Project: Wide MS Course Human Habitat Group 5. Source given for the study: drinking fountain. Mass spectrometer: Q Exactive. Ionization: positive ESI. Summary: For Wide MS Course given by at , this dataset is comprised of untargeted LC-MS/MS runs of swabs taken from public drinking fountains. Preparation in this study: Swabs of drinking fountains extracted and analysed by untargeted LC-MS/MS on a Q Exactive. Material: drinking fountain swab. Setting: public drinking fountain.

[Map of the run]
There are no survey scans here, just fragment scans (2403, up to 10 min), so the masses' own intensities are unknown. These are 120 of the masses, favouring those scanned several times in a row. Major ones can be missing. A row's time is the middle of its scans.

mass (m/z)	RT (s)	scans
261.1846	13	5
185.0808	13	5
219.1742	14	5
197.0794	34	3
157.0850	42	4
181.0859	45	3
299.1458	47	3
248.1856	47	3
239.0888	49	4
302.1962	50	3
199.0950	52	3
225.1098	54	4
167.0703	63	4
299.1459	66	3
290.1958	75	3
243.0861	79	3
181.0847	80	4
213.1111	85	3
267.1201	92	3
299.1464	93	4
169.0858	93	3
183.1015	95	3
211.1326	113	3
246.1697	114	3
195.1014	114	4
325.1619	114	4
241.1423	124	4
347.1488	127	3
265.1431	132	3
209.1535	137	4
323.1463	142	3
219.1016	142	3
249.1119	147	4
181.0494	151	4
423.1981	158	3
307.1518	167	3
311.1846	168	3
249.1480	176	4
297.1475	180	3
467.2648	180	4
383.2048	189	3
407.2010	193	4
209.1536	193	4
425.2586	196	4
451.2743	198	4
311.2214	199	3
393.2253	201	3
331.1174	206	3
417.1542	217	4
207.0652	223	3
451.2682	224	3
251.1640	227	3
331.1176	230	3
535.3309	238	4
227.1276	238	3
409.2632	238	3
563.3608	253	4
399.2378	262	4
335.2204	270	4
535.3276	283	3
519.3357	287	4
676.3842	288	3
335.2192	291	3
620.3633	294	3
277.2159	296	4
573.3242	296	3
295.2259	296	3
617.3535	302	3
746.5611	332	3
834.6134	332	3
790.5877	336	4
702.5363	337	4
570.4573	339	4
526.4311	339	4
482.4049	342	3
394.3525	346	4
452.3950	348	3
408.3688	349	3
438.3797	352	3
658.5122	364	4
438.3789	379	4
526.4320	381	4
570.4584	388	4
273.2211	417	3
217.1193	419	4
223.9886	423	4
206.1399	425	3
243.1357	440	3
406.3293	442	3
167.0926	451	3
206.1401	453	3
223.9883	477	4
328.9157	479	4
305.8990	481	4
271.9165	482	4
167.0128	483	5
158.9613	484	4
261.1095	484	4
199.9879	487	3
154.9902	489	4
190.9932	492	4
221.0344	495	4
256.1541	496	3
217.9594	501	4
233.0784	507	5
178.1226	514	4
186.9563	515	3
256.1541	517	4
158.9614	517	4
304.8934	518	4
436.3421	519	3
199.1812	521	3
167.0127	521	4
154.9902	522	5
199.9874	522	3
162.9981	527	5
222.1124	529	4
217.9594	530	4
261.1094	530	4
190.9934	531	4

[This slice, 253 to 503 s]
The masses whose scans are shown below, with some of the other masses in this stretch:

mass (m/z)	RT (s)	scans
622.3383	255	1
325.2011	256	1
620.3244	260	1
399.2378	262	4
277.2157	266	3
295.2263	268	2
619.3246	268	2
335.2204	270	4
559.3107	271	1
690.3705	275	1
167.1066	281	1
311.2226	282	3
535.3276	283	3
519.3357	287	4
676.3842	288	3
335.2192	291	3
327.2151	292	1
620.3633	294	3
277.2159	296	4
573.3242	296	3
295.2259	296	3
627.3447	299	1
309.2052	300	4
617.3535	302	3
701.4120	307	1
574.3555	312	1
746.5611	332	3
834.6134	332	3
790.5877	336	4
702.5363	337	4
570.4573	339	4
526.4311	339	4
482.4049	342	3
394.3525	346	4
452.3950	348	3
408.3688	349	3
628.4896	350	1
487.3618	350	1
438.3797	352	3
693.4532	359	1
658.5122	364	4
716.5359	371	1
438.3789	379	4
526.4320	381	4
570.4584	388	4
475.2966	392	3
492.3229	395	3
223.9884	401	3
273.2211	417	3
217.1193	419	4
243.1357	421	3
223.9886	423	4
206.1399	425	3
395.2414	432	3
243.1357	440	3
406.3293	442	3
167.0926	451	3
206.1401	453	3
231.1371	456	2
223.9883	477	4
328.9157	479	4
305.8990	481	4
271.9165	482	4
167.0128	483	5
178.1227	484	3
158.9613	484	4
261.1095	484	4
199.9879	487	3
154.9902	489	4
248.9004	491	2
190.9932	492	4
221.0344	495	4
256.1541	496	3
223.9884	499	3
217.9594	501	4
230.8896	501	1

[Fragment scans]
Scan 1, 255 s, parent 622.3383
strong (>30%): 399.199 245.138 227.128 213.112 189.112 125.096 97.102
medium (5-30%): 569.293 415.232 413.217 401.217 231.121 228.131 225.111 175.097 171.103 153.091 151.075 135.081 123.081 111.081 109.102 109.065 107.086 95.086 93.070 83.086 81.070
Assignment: By mass alone: 111.081 C7H11O+, 109.102 C8H13+, 109.065 C7H9O+, 107.086 C8H11+, 97.102 C7H13+, 95.086 C7H11+, 93.070 C7H9+, 83.086 C6H11+, 81.070 C6H9+. Formula: undetermined. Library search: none.

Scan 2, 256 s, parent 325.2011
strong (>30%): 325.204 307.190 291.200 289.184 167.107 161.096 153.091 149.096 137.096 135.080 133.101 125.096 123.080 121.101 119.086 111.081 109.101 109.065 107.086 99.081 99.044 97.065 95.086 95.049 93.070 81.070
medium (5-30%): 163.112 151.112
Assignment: C18H29O5+; most likely C18H28O5 as [M+H]+. No structure assigned. Confidence 0.87.
Peak assignments:
81.070 C6H9+
93.070 C7H9+
95.049 C6H7O+
95.086 C7H11+
97.065 C6H9O+
99.044 C5H7O2+
99.081 C6H11O+
107.086 C8H11+
109.065 C7H9O+
109.101 C8H13+
111.081 C7H11O+
119.086 C9H11+
137.096 C9H13O+
151.112 C10H15O+
161.096 C11H13O+
163.112 C11H15O+
167.107 C10H15O2+
307.190 C18H27O4+
325.204 C18H29O5+ precursor
Possible structures for C18H28O5 [M+H]+ (probability):
Hymeglusin, CC(=CC(=O)O)C=C(C)CC(C)CCCCC1OC(=O)C1CO, p=0.09
CC12CC3OCCCC3OC1CC1OC3CCCOC3CC1O2, p=0.05
something else, p=0.86

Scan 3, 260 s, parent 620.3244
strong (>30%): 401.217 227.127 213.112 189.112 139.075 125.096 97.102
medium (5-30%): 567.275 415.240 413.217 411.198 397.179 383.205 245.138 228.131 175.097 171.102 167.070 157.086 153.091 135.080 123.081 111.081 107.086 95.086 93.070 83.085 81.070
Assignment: Tentative composition C29H50NO13+.
Peak assignments:
81.070 C6H9+
83.085 C6H11+
93.070 C7H9+
95.086 C7H11+
97.102 C7H13+
107.086 C8H11+
111.081 C7H11O+
139.075 C8H11O2+
157.086 C8H13O3+
167.070 C9H11O3+
171.102 C9H15O3+
175.097 C8H15O4+
189.112 C9H17O4+
213.112 C11H17O4+
227.127 C12H19O4+
245.138 C12H21O5+
383.205 C20H31O7+
401.217 C20H33O8+
413.217 C21H33O8+

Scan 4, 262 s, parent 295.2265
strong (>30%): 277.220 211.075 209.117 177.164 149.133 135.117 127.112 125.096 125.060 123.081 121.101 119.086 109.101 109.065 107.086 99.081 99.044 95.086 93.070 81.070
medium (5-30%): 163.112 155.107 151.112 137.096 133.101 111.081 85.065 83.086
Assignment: C18H31O3+; most likely C18H30O3 as [M+H]+. No structure assigned. Confidence 0.96.
Peak assignments:
81.070 C6H9+
83.086 C6H11+
85.065 C5H9O+
93.070 C7H9+
95.086 C7H11+
99.044 C5H7O2+
99.081 C6H11O+
107.086 C8H11+
109.065 C7H9O+
109.101 C8H13+
111.081 C7H11O+
119.086 C9H11+
125.060 C7H9O2+
127.112 C8H15O+
135.117 C10H15+
137.096 C9H13O+
149.133 C11H17+
151.112 C10H15O+
155.107 C9H15O2+
163.112 C11H15O+
177.164 C13H21+
209.117 C12H17O3+

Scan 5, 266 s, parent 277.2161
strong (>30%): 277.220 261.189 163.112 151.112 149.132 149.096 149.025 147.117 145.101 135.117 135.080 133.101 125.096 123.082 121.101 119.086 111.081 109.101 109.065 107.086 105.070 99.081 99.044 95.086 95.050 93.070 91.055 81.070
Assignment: Elutes with scan 4, and the two masses fit one molecule, C18H30O3, as [M+H]+ there and [M+H-H2O]+ here. That would make the ion C18H29O2+.
Peak assignments:
81.070 C6H9+
91.055 C7H7+
93.070 C7H9+
95.050 C6H7O+
95.086 C7H11+
99.044 C5H7O2+
99.081 C6H11O+
105.070 C8H9+
107.086 C8H11+
109.065 C7H9O+
109.101 C8H13+
111.081 C7H11O+
119.086 C9H11+
135.117 C10H15+
145.101 C11H13+
147.117 C11H15+
149.132 C11H17+
151.112 C10H15O+
163.112 C11H15O+

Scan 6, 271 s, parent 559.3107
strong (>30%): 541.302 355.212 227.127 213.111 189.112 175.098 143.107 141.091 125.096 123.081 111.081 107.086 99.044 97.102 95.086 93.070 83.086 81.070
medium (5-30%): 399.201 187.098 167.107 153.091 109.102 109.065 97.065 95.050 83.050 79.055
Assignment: Formula only (level 4): C28H46O11, [M+H]+.
Peak assignments:
79.055 C6H7+
81.070 C6H9+
83.050 C5H7O+
83.086 C6H11+
93.070 C7H9+
95.050 C6H7O+
95.086 C7H11+
97.065 C6H9O+
97.102 C7H13+
99.044 C5H7O2+
107.086 C8H11+
109.065 C7H9O+
109.102 C8H13+
111.081 C7H11O+
141.091 C8H13O2+
143.107 C8H15O2+
167.107 C10H15O2+
189.112 C9H17O4+
213.111 C11H17O4+
227.127 C12H19O4+
355.212 C19H31O6+
399.201 C20H31O8+
541.302 C28H45O10+

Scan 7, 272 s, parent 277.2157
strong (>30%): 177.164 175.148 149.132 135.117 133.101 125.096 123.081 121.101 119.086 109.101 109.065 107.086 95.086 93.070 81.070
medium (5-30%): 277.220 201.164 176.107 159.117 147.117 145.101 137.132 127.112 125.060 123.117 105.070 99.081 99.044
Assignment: Elutes with scan 4, and the two masses fit one molecule, C18H30O3, as [M+H]+ there and [M+H-H2O]+ here. So this ion is probably C18H29O2+.
Peak assignments:
81.070 C6H9+
93.070 C7H9+
95.086 C7H11+
99.044 C5H7O2+
99.081 C6H11O+
105.070 C8H9+
107.086 C8H11+
109.065 C7H9O+
109.101 C8H13+
119.086 C9H11+
123.117 C9H15+
125.060 C7H9O2+
127.112 C8H15O+
135.117 C10H15+
137.132 C10H17+
145.101 C11H13+
147.117 C11H15+
149.132 C11H17+
159.117 C12H15+
175.148 C13H19+
177.164 C13H21+
201.164 C15H21+

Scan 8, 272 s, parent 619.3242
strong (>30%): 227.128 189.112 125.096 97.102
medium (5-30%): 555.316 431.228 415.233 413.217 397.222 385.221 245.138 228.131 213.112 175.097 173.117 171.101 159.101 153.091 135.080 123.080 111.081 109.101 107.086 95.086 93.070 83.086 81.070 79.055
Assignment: Tentative composition C32H47N2O10+. The call may need more than this one scan. Confidence 0.62.
Peak assignments:
79.055 C6H7+
81.070 C6H9+
83.086 C6H11+
93.070 C7H9+
95.086 C7H11+
97.102 C7H13+
107.086 C8H11+
109.101 C8H13+
111.081 C7H11O+
159.101 C8H15O3+
171.101 C9H15O3+
173.117 C9H17O3+
175.097 C8H15O4+
189.112 C9H17O4+
213.112 C11H17O4+
227.128 C12H19O4+
245.138 C12H21O5+
385.221 C20H33O7+
397.222 C21H33O7+
413.217 C21H33O8+
415.233 C21H35O8+
431.228 C21H35O9+
Possible structures for C16H23NO5 [2M+H]+ (probability):
COC(=O)C1(C(O)C2C=CCCC2)NC(=O)C2CCOC21C, p=0.27
CN1C(=O)C(CCO)C2(C)OC(=O)C12C(O)C1C=CCCC1, p=0.03
something else, p=0.70

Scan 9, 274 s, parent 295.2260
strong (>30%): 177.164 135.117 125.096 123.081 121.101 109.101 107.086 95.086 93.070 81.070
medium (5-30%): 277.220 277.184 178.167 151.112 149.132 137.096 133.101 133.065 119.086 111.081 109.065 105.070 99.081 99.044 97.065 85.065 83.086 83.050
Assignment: C18H31O3+; most likely C18H30O3 as [M+H]+. No structure assigned. Confidence 0.94.
Peak assignments:
81.070 C6H9+
83.050 C5H7O+
83.086 C6H11+
85.065 C5H9O+
93.070 C7H9+
95.086 C7H11+
97.065 C6H9O+
99.044 C5H7O2+
99.081 C6H11O+
105.070 C8H9+
107.086 C8H11+
109.065 C7H9O+
109.101 C8H13+
111.081 C7H11O+
119.086 C9H11+
133.065 C9H9O+
135.117 C10H15+
137.096 C9H13O+
149.132 C11H17+
151.112 C10H15O+
177.164 C13H21+

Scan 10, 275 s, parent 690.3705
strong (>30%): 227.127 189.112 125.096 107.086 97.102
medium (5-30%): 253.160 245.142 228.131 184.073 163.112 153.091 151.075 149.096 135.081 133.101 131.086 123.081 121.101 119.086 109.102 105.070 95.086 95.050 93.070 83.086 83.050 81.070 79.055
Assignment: By mass alone: 163.112 C11H15O+, 131.086 C10H11+, 119.086 C9H11+, 109.102 C8H13+, 107.086 C8H11+, 105.070 C8H9+, 97.102 C7H13+, 95.086 C7H11+, 95.050 C6H7O+, 93.070 C7H9+, 83.086 C6H11+, 83.050 C5H7O+, 81.070 C6H9+, 79.055 C6H7+. Candidate ion formulas, none certain: C33H56NO14+ 0.29. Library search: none.

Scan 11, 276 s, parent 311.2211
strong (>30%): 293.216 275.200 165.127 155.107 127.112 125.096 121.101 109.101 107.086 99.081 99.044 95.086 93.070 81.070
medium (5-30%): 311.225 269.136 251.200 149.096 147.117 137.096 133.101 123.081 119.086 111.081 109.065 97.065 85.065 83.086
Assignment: Composition C18H31O4+; not identified further. Confidence 1.00.
Peak assignments:
81.070 C6H9+
83.086 C6H11+
85.065 C5H9O+
93.070 C7H9+
95.086 C7H11+
97.065 C6H9O+
99.044 C5H7O2+
99.081 C6H11O+
107.086 C8H11+
109.065 C7H9O+
109.101 C8H13+
111.081 C7H11O+
119.086 C9H11+
127.112 C8H15O+
137.096 C9H13O+
147.117 C11H15+
155.107 C9H15O2+
165.127 C11H17O+
251.200 C16H27O2+
275.200 C18H27O2+

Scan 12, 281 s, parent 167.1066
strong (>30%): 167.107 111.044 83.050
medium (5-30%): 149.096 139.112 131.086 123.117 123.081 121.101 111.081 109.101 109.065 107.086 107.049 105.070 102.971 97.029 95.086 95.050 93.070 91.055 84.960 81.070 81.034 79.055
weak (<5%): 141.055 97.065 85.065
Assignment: Composition C10H15O2+; not identified further. Confidence 1.00.
Peak assignments:
79.055 C6H7+
81.034 C5H5O+
81.070 C6H9+
83.050 C5H7O+
85.065 C5H9O+
91.055 C7H7+
93.070 C7H9+
95.050 C6H7O+
95.086 C7H11+
97.029 C5H5O2+
97.065 C6H9O+
105.070 C8H9+
107.049 C7H7O+
107.086 C8H11+
109.065 C7H9O+
109.101 C8H13+
111.044 C6H7O2+
111.081 C7H11O+
123.117 C9H15+
131.086 C10H11+
139.112 C9H15O+
167.107 C10H15O2+ precursor

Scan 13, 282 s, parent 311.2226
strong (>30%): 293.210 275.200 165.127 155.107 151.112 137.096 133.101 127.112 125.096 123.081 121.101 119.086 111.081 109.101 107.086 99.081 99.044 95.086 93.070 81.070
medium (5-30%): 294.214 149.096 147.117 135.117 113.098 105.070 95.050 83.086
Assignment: Composition C18H31O4+; not identified further. Confidence 1.00.
Peak assignments:
81.070 C6H9+
83.086 C6H11+
93.070 C7H9+
95.050 C6H7O+
95.086 C7H11+
99.044 C5H7O2+
99.081 C6H11O+
105.070 C8H9+
107.086 C8H11+
109.101 C8H13+
111.081 C7H11O+
119.086 C9H11+
127.112 C8H15O+
135.117 C10H15+
137.096 C9H13O+
147.117 C11H15+
151.112 C10H15O+
155.107 C9H15O2+
165.127 C11H17O+
275.200 C18H27O2+
293.210 C18H29O3+

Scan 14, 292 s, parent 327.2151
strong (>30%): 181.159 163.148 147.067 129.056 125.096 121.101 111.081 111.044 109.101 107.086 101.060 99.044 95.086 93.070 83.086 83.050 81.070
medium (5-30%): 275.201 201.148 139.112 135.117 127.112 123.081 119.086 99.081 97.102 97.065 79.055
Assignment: Composition C18H31O5+; not identified further. This ion alone may not settle the call. Confidence 0.91.
Peak assignments:
79.055 C6H7+
81.070 C6H9+
83.050 C5H7O+
83.086 C6H11+
93.070 C7H9+
95.086 C7H11+
97.065 C6H9O+
97.102 C7H13+
99.044 C5H7O2+
99.081 C6H11O+
101.060 C5H9O2+
107.086 C8H11+
109.101 C8H13+
111.044 C6H7O2+
111.081 C7H11O+
119.086 C9H11+
127.112 C8H15O+
135.117 C10H15+
139.112 C9H15O+
163.148 C12H19+
181.159 C12H21O+
201.148 C11H21O3+

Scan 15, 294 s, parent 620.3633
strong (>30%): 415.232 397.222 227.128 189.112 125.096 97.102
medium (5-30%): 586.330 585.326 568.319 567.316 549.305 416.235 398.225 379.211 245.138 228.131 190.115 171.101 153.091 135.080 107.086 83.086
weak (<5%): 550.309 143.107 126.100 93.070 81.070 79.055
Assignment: Tentative composition C30H54NO12+.
Peak assignments:
83.086 C6H11+
97.102 C7H13+
107.086 C8H11+
171.101 C9H15O3+
189.112 C9H17O4+
227.128 C12H19O4+
245.138 C12H21O5+
397.222 C21H33O7+
415.232 C21H35O8+
549.305 C30H45O9+
567.316 C30H47O10+
585.326 C30H49O11+

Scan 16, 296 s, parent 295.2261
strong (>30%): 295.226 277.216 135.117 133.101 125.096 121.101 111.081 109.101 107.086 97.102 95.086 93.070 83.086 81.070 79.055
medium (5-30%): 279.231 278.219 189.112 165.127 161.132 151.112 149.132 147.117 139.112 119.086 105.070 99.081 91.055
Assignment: Composition C18H31O3+; not identified further. Confidence 1.00.
Peak assignments:
79.055 C6H7+
81.070 C6H9+
83.086 C6H11+
91.055 C7H7+
93.070 C7H9+
95.086 C7H11+
97.102 C7H13+
99.081 C6H11O+
105.070 C8H9+
107.086 C8H11+
109.101 C8H13+
111.081 C7H11O+
119.086 C9H11+
135.117 C10H15+
139.112 C9H15O+
147.117 C11H15+
149.132 C11H17+
151.112 C10H15O+
161.132 C12H17+
165.127 C11H17O+
277.216 C18H29O2+
295.226 C18H31O3+ precursor

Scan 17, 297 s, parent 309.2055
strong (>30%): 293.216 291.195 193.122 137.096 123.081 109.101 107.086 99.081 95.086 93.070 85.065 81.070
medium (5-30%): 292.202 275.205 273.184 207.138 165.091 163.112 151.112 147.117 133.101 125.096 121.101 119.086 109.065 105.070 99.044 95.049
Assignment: Composition C18H29O4+; not identified further. Confidence 1.00.
Peak assignments:
81.070 C6H9+
85.065 C5H9O+
93.070 C7H9+
95.049 C6H7O+
95.086 C7H11+
99.044 C5H7O2+
99.081 C6H11O+
105.070 C8H9+
107.086 C8H11+
109.065 C7H9O+
109.101 C8H13+
119.086 C9H11+
137.096 C9H13O+
147.117 C11H15+
151.112 C10H15O+
163.112 C11H15O+
165.091 C10H13O2+
193.122 C12H17O2+
207.138 C13H19O2+
273.184 C18H25O2+
291.195 C18H27O3+
292.202 C18H28O3+•

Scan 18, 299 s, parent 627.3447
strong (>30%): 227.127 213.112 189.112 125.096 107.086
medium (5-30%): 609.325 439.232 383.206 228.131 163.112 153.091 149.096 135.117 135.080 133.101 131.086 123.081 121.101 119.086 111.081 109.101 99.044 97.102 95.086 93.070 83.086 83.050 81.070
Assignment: By mass alone: 163.112 C11H15O+, 135.117 C10H15+, 131.086 C10H11+, 119.086 C9H11+, 111.081 C7H11O+, 109.101 C8H13+, 107.086 C8H11+, 99.044 C5H7O2+, 97.102 C7H13+, 95.086 C7H11+, 93.070 C7H9+, 83.086 C6H11+, 83.050 C5H7O+, 81.070 C6H9+. Formula: undetermined. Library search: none.

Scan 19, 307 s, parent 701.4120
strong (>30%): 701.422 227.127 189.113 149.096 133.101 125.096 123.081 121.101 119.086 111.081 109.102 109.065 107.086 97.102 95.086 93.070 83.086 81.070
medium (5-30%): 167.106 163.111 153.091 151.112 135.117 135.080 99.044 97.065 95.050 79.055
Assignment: By mass alone: 163.111 C11H15O+, 151.112 C10H15O+, 135.117 C10H15+, 119.086 C9H11+, 111.081 C7H11O+, 109.102 C8H13+, 109.065 C7H9O+, 107.086 C8H11+, 99.044 C5H7O2+, 97.102 C7H13+, 97.065 C6H9O+, 95.086 C7H11+, 95.050 C6H7O+, 93.070 C7H9+, 83.086 C6H11+, 81.070 C6H9+, 79.055 C6H7+. Candidate ion formulas, none certain: C36H61O13+ 0.20. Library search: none.

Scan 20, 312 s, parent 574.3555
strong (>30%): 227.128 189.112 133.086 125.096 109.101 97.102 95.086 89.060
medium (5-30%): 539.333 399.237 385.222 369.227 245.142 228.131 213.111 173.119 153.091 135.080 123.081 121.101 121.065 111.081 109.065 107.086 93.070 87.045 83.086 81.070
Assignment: By mass alone: 121.065 C8H9O+, 111.081 C7H11O+, 109.101 C8H13+, 109.065 C7H9O+, 107.086 C8H11+, 97.102 C7H13+, 95.086 C7H11+, 93.070 C7H9+, 89.060 C4H9O2+, 87.045 C4H7O2+, 83.086 C6H11+, 81.070 C6H9+. Formula: undetermined. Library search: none.

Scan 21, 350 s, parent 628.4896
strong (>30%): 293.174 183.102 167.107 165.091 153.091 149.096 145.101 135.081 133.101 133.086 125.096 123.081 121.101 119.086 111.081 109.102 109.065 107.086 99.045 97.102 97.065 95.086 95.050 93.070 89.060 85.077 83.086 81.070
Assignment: By mass alone: 145.101 C11H13+, 119.086 C9H11+, 111.081 C7H11O+, 109.102 C8H13+, 109.065 C7H9O+, 107.086 C8H11+, 99.045 C5H7O2+, 97.102 C7H13+, 97.065 C6H9O+, 95.086 C7H11+, 95.050 C6H7O+, 93.070 C7H9+, 89.060 C4H9O2+, 85.077 C4H9N2+, 83.086 C6H11+, 81.070 C6H9+. Candidate ion formulas, none certain: C34H66N3O7+ 0.14. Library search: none.

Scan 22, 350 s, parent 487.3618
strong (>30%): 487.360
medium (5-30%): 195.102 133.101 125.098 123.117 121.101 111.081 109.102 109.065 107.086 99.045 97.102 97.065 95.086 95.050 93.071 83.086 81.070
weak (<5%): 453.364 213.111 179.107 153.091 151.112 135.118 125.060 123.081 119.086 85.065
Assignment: Candidate ion formulas, none certain: C27H51O7+ 0.73. Top candidate: [M+H]+ of C27H50O7. Under C27H51O7+: assigned ions: 213.111 C11H17O4+, 195.102 C11H15O3+, 179.107 C11H15O2+, 151.112 C10H15O+, 125.060 C7H9O2+, 123.117 C9H15+, 119.086 C9H11+, 111.081 C7H11O+, 109.102 C8H13+, 109.065 C7H9O+, 107.086 C8H11+, 99.045 C5H7O2+, 97.102 C7H13+, 97.065 C6H9O+, 95.086 C7H11+, 95.050 C6H7O+, 85.065 C5H9O+, 83.086 C6H11+, 81.070 C6H9+. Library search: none.

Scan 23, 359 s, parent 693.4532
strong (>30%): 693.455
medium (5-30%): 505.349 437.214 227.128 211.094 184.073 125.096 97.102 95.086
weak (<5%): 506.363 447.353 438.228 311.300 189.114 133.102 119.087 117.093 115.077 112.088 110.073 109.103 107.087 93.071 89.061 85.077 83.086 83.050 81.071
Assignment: By mass alone: 97.102 C7H13+, 95.086 C7H11+. Formula: undetermined. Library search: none.

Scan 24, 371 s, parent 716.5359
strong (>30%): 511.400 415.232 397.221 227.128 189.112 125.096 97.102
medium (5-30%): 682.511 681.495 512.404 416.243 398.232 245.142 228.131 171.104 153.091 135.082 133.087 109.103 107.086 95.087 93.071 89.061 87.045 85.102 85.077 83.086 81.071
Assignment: By mass alone: 107.086 C8H11+, 97.102 C7H13+, 83.086 C6H11+. Formula: undetermined. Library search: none.

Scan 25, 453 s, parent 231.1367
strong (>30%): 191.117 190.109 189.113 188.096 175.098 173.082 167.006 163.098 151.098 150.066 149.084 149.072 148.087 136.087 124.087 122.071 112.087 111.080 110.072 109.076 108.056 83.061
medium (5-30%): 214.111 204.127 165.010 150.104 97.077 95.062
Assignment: Mass differences fit NH3 to 214.111. By mass alone: 163.098 C8H11N4+, 151.098 C7H11N4+, 148.087 C8H10N3+, 136.087 C7H10N3+, 122.071 C6H8N3+, 112.087 C5H10N3+, 110.072 C5H8N3+, 109.076 C6H9N2+, 83.061 C4H7N2+. Formula: undetermined. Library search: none.

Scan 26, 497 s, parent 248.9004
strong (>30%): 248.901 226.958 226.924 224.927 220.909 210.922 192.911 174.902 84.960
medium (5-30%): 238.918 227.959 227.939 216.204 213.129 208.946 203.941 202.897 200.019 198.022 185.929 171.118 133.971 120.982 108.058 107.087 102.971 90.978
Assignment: Reads as inorganic or metal-containing ion. Confidence 0.80.

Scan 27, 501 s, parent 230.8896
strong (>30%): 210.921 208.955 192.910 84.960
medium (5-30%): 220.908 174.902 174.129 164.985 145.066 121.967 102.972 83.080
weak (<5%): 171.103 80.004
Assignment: Reads as inorganic or metal-containing ion. Confidence 0.80.

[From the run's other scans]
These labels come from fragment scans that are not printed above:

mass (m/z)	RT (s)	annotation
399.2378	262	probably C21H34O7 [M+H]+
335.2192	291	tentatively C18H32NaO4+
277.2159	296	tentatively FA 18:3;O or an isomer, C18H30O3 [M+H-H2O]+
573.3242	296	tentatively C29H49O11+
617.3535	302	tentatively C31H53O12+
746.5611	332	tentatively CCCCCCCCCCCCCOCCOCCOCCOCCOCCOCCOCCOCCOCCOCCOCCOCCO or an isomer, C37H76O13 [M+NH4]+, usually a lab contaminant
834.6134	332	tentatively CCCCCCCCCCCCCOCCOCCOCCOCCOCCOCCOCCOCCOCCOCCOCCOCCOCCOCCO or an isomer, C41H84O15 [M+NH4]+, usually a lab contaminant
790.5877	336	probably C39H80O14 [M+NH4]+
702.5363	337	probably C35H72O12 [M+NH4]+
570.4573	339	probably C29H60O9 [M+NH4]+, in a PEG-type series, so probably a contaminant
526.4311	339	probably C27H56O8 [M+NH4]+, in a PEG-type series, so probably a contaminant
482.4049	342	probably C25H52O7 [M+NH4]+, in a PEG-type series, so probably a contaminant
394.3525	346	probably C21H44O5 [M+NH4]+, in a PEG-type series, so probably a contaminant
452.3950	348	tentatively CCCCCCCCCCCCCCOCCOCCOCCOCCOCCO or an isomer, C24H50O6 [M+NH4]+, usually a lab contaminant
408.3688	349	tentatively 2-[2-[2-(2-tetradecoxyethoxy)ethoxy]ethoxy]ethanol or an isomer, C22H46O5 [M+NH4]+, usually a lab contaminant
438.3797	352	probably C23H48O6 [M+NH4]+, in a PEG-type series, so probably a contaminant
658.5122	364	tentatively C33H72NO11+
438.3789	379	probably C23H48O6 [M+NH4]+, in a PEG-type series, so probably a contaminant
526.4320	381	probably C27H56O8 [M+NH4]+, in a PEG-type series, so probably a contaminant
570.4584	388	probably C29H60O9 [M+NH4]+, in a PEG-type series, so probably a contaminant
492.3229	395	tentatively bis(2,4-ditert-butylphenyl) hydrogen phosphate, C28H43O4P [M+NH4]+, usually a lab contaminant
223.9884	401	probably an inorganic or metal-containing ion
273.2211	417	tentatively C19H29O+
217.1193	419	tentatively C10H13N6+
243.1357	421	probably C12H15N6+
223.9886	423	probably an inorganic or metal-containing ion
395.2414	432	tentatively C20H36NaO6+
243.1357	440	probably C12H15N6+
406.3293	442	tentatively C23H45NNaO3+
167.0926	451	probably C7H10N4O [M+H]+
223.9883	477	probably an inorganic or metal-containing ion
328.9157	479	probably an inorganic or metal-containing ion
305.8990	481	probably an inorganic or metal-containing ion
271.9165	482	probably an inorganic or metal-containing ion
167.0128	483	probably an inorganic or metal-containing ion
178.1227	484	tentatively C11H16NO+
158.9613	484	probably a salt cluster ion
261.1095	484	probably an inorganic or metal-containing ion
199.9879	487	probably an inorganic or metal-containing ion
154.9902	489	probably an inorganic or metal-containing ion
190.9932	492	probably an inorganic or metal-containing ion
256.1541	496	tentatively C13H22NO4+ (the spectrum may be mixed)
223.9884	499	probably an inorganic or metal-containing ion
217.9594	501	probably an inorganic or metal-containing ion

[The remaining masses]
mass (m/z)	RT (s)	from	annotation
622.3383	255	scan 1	no label
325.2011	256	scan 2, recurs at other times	probably C18H28O5 [M+H]+ (perhaps background, or a peak's tail)
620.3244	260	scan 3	tentatively C29H50NO13+
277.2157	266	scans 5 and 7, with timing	probably [M+H-H2O]+ of the molecule that gives 295.2263 (C18H30O3)
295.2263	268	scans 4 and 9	probably C18H30O3 [M+H]+
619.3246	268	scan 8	tentatively C32H47N2O10+
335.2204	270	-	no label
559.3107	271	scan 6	probably C28H46O11 [M+H]+
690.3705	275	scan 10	no label
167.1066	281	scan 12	C10H15O2+
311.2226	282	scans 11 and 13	C18H31O4+
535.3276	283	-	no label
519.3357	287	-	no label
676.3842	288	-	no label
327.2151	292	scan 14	probably C18H31O5+
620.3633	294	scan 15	tentatively C30H54NO12+
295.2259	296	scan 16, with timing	probably [M+H]+ of the molecule that gives 277.2159 (tentatively FA 18:3;O or an isomer)
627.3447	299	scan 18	no label
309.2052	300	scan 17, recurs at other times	C18H29O4+ (perhaps background, or a peak's tail)
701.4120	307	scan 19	no label
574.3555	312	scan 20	no label
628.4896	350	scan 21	no label
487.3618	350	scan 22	no label
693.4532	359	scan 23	no label
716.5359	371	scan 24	no label
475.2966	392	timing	probably [M+H]+ of the molecule that gives 492.3229 (C28H43O4P), usually a lab contaminant
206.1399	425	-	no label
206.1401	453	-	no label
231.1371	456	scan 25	no label
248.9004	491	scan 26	probably an inorganic or metal-containing ion
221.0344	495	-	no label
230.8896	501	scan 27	probably an inorganic or metal-containing ion

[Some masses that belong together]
- At 268 s, 2 masses probably come from one molecule, C18H30O3: 295.2263 [M+H]+ and 277.2157 [M+H-H2O]+.
- At 296 s, 2 masses probably come from one molecule, tentatively FA 18:3;O or an isomer (C18H30O3): 277.2159 [M+H-H2O]+ and 295.2259 [M+H]+.
- At 395 s, 2 masses probably come from one molecule, tentatively bis(2,4-ditert-butylphenyl) hydrogen phosphate (C28H43O4P), usually a lab contaminant: 492.3229 [M+NH4]+ and 475.2966 [M+H]+.